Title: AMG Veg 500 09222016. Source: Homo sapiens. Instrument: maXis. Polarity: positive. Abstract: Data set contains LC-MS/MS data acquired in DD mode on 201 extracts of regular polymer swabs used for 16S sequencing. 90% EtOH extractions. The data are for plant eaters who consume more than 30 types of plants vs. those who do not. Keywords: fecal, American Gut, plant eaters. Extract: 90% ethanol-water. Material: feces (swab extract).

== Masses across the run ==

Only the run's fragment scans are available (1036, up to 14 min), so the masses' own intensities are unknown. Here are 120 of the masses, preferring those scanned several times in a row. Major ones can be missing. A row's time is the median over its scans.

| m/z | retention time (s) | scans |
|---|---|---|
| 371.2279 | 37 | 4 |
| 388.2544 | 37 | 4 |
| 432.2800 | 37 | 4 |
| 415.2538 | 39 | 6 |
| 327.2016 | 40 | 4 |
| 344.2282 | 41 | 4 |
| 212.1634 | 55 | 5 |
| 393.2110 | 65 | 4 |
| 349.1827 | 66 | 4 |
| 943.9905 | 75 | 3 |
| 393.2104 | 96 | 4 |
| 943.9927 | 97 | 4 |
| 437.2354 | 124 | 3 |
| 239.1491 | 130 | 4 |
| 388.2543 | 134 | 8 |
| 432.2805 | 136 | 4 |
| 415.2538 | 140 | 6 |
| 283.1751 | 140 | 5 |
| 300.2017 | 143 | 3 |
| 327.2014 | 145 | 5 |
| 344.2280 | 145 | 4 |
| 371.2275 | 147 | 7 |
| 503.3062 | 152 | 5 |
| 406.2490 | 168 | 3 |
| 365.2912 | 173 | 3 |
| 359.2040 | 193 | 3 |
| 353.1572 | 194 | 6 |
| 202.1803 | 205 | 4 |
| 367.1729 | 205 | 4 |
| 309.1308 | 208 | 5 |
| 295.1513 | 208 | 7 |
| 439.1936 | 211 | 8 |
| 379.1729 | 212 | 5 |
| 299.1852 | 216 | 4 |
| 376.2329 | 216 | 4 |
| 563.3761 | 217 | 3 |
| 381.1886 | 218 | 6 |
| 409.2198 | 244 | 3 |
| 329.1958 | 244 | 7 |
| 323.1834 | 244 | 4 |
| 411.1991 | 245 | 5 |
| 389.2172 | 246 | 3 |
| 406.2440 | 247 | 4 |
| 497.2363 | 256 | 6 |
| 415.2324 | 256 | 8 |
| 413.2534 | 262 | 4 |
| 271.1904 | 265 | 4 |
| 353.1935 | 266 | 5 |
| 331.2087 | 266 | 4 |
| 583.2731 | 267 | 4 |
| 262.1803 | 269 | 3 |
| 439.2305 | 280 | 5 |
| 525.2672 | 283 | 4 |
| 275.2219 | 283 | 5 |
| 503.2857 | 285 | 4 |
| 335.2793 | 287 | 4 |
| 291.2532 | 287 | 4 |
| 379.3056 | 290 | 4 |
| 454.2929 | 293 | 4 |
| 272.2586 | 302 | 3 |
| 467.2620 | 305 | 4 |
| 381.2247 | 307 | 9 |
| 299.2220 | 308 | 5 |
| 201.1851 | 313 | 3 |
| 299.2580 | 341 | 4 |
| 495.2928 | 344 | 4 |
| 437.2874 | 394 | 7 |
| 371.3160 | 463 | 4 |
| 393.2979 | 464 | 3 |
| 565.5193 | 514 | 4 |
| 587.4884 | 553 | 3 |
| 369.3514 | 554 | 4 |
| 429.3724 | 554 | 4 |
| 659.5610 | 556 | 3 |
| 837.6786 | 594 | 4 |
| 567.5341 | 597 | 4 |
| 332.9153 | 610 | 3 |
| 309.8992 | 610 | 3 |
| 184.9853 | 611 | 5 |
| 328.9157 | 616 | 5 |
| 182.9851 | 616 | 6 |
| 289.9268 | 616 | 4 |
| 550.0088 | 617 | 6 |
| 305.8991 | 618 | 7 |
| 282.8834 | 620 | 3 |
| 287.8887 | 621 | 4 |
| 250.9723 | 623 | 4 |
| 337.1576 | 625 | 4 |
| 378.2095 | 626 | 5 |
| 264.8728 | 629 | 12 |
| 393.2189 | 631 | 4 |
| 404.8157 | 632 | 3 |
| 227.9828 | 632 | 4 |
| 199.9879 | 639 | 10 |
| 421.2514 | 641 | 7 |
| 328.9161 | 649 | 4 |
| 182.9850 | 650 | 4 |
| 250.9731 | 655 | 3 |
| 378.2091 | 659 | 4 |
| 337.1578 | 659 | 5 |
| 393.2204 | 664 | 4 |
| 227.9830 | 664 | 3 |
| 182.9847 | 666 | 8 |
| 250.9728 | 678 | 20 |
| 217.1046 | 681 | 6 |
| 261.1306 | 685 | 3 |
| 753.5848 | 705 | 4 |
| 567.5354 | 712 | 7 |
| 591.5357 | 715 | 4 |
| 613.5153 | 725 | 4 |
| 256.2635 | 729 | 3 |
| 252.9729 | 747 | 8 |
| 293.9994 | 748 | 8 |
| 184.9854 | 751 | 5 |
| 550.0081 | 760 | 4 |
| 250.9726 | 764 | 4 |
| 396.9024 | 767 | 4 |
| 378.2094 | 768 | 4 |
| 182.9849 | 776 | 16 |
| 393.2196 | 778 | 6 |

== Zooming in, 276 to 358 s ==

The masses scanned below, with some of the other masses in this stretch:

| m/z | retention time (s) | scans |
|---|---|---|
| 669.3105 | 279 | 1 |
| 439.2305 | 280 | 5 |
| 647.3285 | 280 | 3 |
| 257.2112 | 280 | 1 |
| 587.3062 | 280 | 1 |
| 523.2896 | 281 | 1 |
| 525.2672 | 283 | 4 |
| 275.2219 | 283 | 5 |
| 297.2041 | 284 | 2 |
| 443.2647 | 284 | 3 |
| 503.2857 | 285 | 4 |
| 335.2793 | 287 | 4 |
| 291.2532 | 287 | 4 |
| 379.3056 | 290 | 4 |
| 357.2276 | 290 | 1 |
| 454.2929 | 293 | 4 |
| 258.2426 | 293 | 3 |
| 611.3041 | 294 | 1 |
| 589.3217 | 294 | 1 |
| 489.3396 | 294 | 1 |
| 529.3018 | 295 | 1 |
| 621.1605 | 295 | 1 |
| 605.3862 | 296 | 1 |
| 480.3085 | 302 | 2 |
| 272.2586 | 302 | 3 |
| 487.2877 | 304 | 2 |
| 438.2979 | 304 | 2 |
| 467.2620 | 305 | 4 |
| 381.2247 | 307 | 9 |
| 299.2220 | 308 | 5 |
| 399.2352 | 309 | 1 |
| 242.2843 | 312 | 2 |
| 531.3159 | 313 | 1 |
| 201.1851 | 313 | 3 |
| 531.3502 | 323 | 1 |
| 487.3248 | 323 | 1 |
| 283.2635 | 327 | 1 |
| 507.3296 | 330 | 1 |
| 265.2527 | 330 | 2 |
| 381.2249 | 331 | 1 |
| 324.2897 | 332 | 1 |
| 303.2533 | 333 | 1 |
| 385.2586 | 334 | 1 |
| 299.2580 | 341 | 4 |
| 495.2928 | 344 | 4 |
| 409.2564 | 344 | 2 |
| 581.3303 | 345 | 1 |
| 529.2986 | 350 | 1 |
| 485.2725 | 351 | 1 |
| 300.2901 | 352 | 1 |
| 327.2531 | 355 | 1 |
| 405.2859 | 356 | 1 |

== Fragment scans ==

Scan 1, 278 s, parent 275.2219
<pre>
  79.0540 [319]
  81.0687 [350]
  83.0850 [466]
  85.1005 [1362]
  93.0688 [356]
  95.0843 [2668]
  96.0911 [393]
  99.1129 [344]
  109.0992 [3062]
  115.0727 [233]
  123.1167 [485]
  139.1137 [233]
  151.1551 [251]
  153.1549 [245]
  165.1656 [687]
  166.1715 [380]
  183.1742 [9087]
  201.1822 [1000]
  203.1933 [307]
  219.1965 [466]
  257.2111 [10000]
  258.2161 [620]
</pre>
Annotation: The ion is C15H31O4+. (p = 1.00).
Annotated peaks:
- 83.0850 C6H11+ (C9H20O4 lost)
- 85.1005 C6H13+ (C9H18O4 lost)
- 95.0843 C7H11+
- 123.1167 C9H15+
- 183.1742 C12H23O+ (C3H8O3 lost)

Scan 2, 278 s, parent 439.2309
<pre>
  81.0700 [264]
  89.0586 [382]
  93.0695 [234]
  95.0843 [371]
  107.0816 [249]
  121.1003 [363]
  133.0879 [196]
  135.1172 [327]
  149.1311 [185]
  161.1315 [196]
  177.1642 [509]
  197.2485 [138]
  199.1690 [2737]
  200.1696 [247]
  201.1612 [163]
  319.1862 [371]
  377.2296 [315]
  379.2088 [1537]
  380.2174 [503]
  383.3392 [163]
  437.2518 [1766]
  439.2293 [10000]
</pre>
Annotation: Ion C21H36NaO8+, likely [M+Na]+ of C21H36O8; structure open. (p = 0.90). Class: Carboxylic acids and derivatives.
Structure candidates for C21H36O8 [M+Na]+, most likely first:
- [(2S,3S,4R)-2,3,4-triacetyloxytridecyl] acetate, CCCCCCCCCC(OC(C)=O)C(OC(C)=O)C(COC(C)=O)OC(C)=O: 16%
- [7-acetyloxy-4,4-bis(3-acetyloxypropyl)heptyl] acetate, CC(=O)OCCCC(CCCOC(C)=O)(CCCOC(C)=O)CCCOC(C)=O: 9%
- none of these: 75%
Annotated peaks:
- 81.0700 C6H9+
- 89.0586 C4H9O2+
- 93.0695 C7H9+
- 95.0843 C7H11+
- 121.1003 C9H13+
- 135.1172 C10H15+
- 149.1311 C11H17+
- 161.1315 C12H17+
- 199.1690 C12H23O2+
- 319.1862 C17H28NaO4+ (C4H8O4 lost)
- 377.2296 C20H34NaO5+ (CH2O3 lost)
- 380.2174 C21H32O6+•
- 439.2293 precursor

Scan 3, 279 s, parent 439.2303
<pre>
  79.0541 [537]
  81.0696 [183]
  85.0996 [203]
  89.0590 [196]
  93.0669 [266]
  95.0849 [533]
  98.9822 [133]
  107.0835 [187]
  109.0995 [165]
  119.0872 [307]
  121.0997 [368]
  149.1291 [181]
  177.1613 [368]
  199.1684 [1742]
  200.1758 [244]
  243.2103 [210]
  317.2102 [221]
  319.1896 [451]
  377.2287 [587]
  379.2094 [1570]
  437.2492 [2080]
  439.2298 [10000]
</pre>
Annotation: Ion C21H36NaO8+, likely [M+Na]+ of C21H36O8; structure open. (p = 0.87).
Structure candidates for C21H36O8 [M+Na]+, most likely first:
- [(2S,3S,4R)-2,3,4-triacetyloxytridecyl] acetate, CCCCCCCCCC(OC(C)=O)C(OC(C)=O)C(COC(C)=O)OC(C)=O: 16%
- [7-acetyloxy-4,4-bis(3-acetyloxypropyl)heptyl] acetate, CC(=O)OCCCC(CCCOC(C)=O)(CCCOC(C)=O)CCCOC(C)=O: 9%
- none of these: 75%
Annotated peaks:
- 79.0541 C6H7+
- 81.0696 C6H9+
- 89.0590 C4H9O2+
- 95.0849 C7H11+
- 199.1684 C12H23O2+
- 243.2103 C18H27+
- 317.2102 C20H29O3+
- 319.1896 C19H27O4+
- 377.2287 C20H34NaO5+ (CH2O3 lost)
- 379.2094 C21H31O6+
- 439.2298 precursor

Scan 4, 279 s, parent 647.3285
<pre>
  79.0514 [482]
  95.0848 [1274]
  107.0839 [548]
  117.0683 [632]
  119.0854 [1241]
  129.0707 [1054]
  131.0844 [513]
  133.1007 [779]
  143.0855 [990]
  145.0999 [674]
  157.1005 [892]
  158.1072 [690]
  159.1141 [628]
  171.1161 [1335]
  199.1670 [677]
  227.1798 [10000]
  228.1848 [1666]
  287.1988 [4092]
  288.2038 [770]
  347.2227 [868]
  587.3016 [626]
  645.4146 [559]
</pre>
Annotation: Fragments with one fitting formula: 171.1161 C13H15+, 157.1005 C12H13+, 143.0855 C11H11+, 133.1007 C10H13+, 119.0854 C9H11+, 95.0848 C7H11+.

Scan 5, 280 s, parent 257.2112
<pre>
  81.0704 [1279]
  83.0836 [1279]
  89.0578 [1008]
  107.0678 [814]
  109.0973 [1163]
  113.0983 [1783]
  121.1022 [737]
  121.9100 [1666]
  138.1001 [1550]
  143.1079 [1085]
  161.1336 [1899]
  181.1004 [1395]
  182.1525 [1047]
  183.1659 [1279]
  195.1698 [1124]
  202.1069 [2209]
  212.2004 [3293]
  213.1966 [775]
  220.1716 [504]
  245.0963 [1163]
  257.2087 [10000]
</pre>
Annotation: The ion is C15H29O3+. Another ion of the same compound would help confirm this.

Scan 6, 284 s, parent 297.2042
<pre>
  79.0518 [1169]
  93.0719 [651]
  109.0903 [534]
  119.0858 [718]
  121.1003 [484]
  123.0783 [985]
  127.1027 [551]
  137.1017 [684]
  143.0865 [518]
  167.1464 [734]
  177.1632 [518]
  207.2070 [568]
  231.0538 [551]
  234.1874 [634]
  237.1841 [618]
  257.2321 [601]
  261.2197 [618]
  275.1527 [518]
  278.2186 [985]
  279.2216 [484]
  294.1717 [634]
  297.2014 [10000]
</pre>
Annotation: The ion is C15H30NaO4+. Another ion of the same compound would help confirm this.

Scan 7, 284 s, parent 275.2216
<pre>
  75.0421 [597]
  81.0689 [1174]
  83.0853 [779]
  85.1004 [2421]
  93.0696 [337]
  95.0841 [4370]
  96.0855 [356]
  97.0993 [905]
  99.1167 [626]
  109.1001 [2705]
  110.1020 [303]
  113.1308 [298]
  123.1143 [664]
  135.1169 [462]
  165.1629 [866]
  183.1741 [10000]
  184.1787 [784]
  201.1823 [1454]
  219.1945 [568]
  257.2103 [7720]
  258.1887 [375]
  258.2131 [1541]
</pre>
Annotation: Likely the lipid MG 12:0 (C15H30O4, [M+H]+). (p = 0.90).
Annotated peaks:
- 81.0689 C6H9+
- 83.0853 C6H11+ (C9H20O4 lost)
- 85.1004 C6H13+ (C9H18O4 lost)
- 99.1167 C7H15+ (C8H16O4 lost)
- 109.1001 C8H13+
- 135.1169 C10H15+
- 165.1629 C12H21+
- 183.1741 C12H23O+ (C3H8O3 lost)
- 219.1945 C12H27O3+ (C3H4O lost)
- 257.2103 C15H29O3+ (H2O lost)

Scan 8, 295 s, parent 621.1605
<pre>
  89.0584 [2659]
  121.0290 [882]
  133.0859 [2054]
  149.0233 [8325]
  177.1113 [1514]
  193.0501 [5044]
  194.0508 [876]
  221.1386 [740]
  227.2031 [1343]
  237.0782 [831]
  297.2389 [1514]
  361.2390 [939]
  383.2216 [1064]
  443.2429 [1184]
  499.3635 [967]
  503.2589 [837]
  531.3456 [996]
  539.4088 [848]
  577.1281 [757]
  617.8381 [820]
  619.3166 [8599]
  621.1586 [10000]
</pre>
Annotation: Tentative composition C32H29O13+. A better scan would help confirm this.

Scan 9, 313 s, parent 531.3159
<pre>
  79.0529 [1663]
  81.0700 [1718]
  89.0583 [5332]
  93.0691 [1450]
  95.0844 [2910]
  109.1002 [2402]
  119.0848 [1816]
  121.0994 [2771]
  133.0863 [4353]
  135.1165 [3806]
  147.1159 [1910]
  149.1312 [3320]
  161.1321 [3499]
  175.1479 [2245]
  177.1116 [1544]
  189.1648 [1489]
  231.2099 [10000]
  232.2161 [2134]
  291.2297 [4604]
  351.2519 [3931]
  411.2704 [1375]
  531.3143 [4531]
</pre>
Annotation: Ion C27H47O10+, likely [M+H]+ of C27H46O10; structure open. A better scan would help confirm this. (p = 0.80).
Annotated peaks:
- 79.0529 C6H7+
- 81.0700 C6H9+
- 93.0691 C7H9+
- 95.0844 C7H11+
- 109.1002 C8H13+
- 119.0848 C9H11+
- 133.0863 C6H13O3+
- 135.1165 C10H15+
- 147.1159 C11H15+
- 149.1312 C11H17+
- 161.1321 C12H17+
- 175.1479 C13H19+
- 177.1116 C8H17O4+
- 231.2099 C17H27+
- 291.2297 C19H31O2+
- 351.2519 C21H35O4+ (C6H12O6 lost)
- 531.3143 precursor

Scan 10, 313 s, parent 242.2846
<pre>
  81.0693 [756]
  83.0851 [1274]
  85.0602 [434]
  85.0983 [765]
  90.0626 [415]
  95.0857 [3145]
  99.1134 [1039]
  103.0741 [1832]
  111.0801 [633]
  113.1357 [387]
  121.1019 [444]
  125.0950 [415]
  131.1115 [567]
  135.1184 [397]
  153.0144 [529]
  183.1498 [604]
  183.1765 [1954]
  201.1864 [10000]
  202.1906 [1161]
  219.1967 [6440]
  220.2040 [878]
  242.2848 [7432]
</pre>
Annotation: No confident match or formula.

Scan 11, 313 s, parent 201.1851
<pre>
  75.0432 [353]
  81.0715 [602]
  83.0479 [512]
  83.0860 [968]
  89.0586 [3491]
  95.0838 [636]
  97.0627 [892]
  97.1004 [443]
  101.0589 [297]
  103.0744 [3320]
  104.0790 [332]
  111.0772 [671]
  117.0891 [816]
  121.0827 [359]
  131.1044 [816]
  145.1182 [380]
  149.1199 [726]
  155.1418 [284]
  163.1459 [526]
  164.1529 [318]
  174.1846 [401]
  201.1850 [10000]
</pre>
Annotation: Ion C12H25O2+, likely [M+H]+ of C12H24O2; structure open. A better scan would help confirm this. (p = 0.92).
Annotated peaks:
- 75.0432 C3H7O2+ (C9H18 lost)
- 83.0479 C5H7O+
- 83.0860 C6H11+ (C6H14O2 lost)
- 97.1004 C7H13+ (C5H12O2 lost)
- 101.0589 C5H9O2+ (C7H16 lost)
- 103.0744 C5H11O2+ (C7H14 lost)
- 155.1418 C10H19O+ (C2H6O lost)
- 201.1850 precursor

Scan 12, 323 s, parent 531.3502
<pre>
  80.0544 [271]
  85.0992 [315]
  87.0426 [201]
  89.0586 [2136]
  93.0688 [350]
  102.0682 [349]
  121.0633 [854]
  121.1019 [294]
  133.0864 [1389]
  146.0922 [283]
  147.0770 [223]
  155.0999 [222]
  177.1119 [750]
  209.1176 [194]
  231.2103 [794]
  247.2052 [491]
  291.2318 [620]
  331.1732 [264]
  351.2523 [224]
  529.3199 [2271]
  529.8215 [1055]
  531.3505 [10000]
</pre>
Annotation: Fragments with one fitting formula: 146.0922 C5H12N3O2+.

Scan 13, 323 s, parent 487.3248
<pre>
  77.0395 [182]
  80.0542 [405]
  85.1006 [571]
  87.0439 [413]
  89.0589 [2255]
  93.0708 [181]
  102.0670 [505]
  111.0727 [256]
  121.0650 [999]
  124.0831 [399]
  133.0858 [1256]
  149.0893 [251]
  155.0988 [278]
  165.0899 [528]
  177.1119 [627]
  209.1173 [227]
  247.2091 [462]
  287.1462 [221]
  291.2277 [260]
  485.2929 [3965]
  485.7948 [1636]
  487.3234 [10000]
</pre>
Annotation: Fragments with one fitting formula: 133.0858 C6H13O3+, 89.0589 C4H9O2+, 87.0439 C4H7O2+, 85.1006 C6H13+.

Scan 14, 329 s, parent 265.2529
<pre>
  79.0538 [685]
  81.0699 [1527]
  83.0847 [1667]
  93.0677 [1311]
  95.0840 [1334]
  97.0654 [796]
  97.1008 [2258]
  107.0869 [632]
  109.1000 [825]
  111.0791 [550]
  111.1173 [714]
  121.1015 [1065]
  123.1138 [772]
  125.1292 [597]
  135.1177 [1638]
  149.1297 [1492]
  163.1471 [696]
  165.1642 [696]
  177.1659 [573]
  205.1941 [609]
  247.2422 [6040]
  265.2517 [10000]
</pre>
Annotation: The ion is C18H33O+.

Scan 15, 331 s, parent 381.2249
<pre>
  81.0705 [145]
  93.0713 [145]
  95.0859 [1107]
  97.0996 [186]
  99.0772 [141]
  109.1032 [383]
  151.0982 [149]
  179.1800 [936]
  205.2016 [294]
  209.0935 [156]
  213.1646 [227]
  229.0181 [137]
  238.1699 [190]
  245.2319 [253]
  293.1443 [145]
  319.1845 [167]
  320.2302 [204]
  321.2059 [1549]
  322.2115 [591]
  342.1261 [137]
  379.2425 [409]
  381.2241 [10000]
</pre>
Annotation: Tentative composition C19H34NaO6+. (p = 0.81).
Annotated peaks:
- 81.0705 C6H9+
- 95.0859 C7H11+
- 238.1699 C18H22+•
- 321.2059 C19H29O4+
- 381.2241 precursor

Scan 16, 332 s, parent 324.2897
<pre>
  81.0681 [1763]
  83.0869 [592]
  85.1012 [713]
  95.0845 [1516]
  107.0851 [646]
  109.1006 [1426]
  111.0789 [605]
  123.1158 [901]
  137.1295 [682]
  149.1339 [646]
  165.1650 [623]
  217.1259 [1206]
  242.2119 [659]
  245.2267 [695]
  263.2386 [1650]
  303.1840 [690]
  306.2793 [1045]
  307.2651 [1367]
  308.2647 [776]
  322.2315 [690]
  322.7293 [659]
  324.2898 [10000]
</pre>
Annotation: Ion C20H38NO2+, likely [M+H]+ of C20H37NO2; structure open.

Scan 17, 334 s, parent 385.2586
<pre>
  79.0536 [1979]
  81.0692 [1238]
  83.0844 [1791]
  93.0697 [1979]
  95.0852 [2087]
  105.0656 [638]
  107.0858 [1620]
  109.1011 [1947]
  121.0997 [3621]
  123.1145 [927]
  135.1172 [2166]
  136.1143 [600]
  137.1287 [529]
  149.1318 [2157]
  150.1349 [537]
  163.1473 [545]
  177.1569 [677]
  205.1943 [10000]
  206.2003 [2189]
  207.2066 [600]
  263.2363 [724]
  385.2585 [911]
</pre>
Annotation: Ion C21H37O6+, likely [M+H]+ of C21H36O6; structure open. (p = 0.84).
Annotated peaks:
- 79.0536 C6H7+
- 81.0692 C6H9+
- 83.0844 C6H11+
- 93.0697 C7H9+
- 95.0852 C7H11+
- 107.0858 C8H11+
- 109.1011 C8H13+
- 121.0997 C9H13+
- 135.1172 C10H15+
- 149.1318 C11H17+
- 163.1473 C12H19+
- 205.1943 C15H25+ (C6H12O6 lost)
- 263.2363 C18H31O+ (C3H6O5 lost)
- 385.2585 precursor

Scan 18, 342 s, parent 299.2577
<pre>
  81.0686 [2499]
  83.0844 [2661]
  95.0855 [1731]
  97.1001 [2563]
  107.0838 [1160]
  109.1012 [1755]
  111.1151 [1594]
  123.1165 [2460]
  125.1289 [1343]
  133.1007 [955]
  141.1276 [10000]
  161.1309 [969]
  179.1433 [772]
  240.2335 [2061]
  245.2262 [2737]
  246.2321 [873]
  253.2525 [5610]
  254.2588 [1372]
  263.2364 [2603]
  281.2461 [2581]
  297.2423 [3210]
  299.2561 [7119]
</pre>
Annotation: Ion C18H35O3+, likely [M+H]+ of C18H34O3; structure open. (p = 0.86).
Structure candidates for C18H34O3 [M+H]+, most likely first:
- 10-Oxooctadecanoic acid, CCCCCCCCC(=O)CCCCCCCCC(=O)O: 26%
- FA 18:1+1O, CCCCCCCCC1OC1CCCCCCCC(=O)O: 5%
- none of these: 69%
Annotated peaks:
- 81.0686 C6H9+
- 83.0844 C6H11+
- 95.0855 C7H11+
- 97.1001 C7H13+
- 109.1012 C8H13+ (C10H22O3 lost)
- 123.1165 C9H15+ (C9H20O3 lost)
- 133.1007 C10H13+
- 141.1276 C9H17O+ (C9H18O2 lost)
- 161.1309 C12H17+
- 245.2262 C18H29+ (3 H2O lost)
- 253.2525 C17H33O+ (CH2O2 lost)
- 263.2364 C18H31O+ (2 H2O lost)
- 281.2461 C18H33O2+ (H2O lost)
- 299.2561 precursor

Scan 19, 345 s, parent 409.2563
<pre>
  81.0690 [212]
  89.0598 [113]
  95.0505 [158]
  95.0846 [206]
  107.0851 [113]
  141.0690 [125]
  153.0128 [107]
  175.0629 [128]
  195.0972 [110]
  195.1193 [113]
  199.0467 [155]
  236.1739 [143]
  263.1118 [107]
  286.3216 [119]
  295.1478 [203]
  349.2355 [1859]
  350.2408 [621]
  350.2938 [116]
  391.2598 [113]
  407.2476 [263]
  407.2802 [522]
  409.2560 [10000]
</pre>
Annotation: Tentative composition C21H38NaO6+. (p = 0.59).
Annotated peaks:
- 81.0690 C6H9+
- 95.0846 C7H11+
- 107.0851 C8H11+
- 141.0690 C11H9+
- 349.2355 C21H33O4+
- 409.2560 precursor

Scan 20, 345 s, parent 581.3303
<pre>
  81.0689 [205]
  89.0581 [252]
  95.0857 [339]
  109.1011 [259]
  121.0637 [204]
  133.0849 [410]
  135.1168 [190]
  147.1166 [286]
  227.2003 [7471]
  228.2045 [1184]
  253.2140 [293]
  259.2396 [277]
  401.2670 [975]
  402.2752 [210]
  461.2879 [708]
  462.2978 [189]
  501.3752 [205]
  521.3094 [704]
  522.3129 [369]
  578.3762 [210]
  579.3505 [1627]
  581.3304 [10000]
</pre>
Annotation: Tentative composition C26H54NaO10S+. The call may need more than this one scan. (p = 0.57).
Structure candidates for C26H54O10S [M+Na]+, most likely first:
- CCCCCCCCCCCCCCOCCOCCOCCOCCOCCOCCOS(=O)(=O)O: 35%
- none of these: 65%
Annotated peaks:
- 95.0857 C7H11+
- 133.0849 C6H13O3+
- 227.2003 C14H27O2+
- 401.2670 C20H42NaO4S+ (C6H12O6 lost)
- 461.2879 C22H46NaO6S+ (C4H8O4 lost)
- 521.3094 C24H50NaO8S+ (C2H4O2 lost)
- 581.3304 precursor

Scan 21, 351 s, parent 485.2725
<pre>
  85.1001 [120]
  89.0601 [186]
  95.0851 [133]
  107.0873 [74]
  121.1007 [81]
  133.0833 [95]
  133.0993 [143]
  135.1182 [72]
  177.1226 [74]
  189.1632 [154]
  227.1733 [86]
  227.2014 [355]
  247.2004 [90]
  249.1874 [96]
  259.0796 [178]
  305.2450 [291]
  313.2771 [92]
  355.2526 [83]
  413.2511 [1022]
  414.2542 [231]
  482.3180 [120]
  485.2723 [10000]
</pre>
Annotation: Fragments with one fitting formula: 121.1007 C9H13+, 95.0851 C7H11+.

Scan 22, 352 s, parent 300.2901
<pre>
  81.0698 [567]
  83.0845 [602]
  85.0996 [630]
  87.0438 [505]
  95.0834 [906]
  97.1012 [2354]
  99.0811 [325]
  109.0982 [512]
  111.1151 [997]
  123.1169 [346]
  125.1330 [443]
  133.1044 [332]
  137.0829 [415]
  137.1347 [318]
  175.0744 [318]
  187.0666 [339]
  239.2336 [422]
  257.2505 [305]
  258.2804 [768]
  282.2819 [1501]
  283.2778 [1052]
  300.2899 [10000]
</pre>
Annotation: The ion is C18H38NO2+.

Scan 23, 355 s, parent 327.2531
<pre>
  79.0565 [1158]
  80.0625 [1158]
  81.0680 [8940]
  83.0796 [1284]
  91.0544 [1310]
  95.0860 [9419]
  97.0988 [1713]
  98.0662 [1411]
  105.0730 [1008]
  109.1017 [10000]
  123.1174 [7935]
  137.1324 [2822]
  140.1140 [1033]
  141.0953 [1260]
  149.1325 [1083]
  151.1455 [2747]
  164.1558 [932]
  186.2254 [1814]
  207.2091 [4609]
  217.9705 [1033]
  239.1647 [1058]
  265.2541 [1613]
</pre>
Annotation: Tentative composition C19H35O4+.

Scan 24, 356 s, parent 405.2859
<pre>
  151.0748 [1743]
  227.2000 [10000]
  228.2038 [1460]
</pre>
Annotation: Fragments with one fitting formula: 151.0748 C9H11O2+. Formula candidates: C21H41O7+, score 0.22.

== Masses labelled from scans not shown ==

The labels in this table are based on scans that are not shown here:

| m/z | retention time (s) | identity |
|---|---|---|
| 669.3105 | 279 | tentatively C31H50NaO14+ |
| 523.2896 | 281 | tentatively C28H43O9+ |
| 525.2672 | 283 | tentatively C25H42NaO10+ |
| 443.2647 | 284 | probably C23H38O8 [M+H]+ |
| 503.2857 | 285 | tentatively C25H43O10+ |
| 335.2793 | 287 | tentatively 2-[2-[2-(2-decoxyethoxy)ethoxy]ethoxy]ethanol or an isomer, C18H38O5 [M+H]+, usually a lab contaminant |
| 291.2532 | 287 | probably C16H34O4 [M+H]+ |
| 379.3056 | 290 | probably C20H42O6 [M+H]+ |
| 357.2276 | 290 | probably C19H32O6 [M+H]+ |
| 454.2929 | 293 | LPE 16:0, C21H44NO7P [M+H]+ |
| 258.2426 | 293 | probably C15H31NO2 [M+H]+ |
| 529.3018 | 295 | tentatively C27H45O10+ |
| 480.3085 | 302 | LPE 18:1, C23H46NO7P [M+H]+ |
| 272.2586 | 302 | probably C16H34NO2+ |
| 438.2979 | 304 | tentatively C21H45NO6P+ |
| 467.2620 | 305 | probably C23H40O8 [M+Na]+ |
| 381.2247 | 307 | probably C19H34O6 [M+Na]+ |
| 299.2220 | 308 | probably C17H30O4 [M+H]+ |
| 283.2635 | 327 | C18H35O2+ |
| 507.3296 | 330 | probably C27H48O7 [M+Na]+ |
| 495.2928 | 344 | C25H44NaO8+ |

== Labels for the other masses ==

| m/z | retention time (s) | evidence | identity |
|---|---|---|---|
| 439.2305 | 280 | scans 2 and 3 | probably C21H36O8 [M+Na]+ |
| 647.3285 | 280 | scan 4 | unlabelled |
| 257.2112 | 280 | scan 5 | probably C15H29O3+ |
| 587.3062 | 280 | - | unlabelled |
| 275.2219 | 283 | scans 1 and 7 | likely MG 12:0, C15H30O4 [M+H]+ |
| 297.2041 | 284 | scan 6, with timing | probably [M+Na]+ of the molecule that gives 275.2219 (likely MG 12:0) |
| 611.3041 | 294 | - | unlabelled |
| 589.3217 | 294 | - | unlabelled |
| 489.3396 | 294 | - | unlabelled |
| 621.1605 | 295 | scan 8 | tentatively C32H29O13+ |
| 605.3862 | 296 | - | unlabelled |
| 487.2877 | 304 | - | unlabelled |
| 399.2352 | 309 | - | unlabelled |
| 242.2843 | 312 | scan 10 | unlabelled |
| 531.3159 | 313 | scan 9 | probably C27H46O10 [M+H]+ |
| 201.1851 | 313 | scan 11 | probably C12H24O2 [M+H]+ |
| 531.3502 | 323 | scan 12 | unlabelled |
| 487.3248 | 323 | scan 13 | unlabelled |
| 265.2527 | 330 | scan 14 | probably C18H33O+ |
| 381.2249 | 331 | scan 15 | tentatively C19H34NaO6+ |
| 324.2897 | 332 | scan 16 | probably C20H37NO2 [M+H]+ |
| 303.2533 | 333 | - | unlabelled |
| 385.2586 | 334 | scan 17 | probably C21H36O6 [M+H]+ |
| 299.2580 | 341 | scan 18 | probably C18H34O3 [M+H]+ |
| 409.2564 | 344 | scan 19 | tentatively C21H38NaO6+ |
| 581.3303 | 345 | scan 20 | tentatively C26H54NaO10S+ |
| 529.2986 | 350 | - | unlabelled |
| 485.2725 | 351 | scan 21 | unlabelled |
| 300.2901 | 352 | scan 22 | probably C18H38NO2+ |
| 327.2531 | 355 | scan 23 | tentatively C19H35O4+ |
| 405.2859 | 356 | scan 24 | unlabelled |

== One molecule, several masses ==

- At 283 s, 2 masses probably come from one molecule, likely MG 12:0 (C15H30O4): 275.2219 [M+H]+ and 297.2041 [M+Na]+.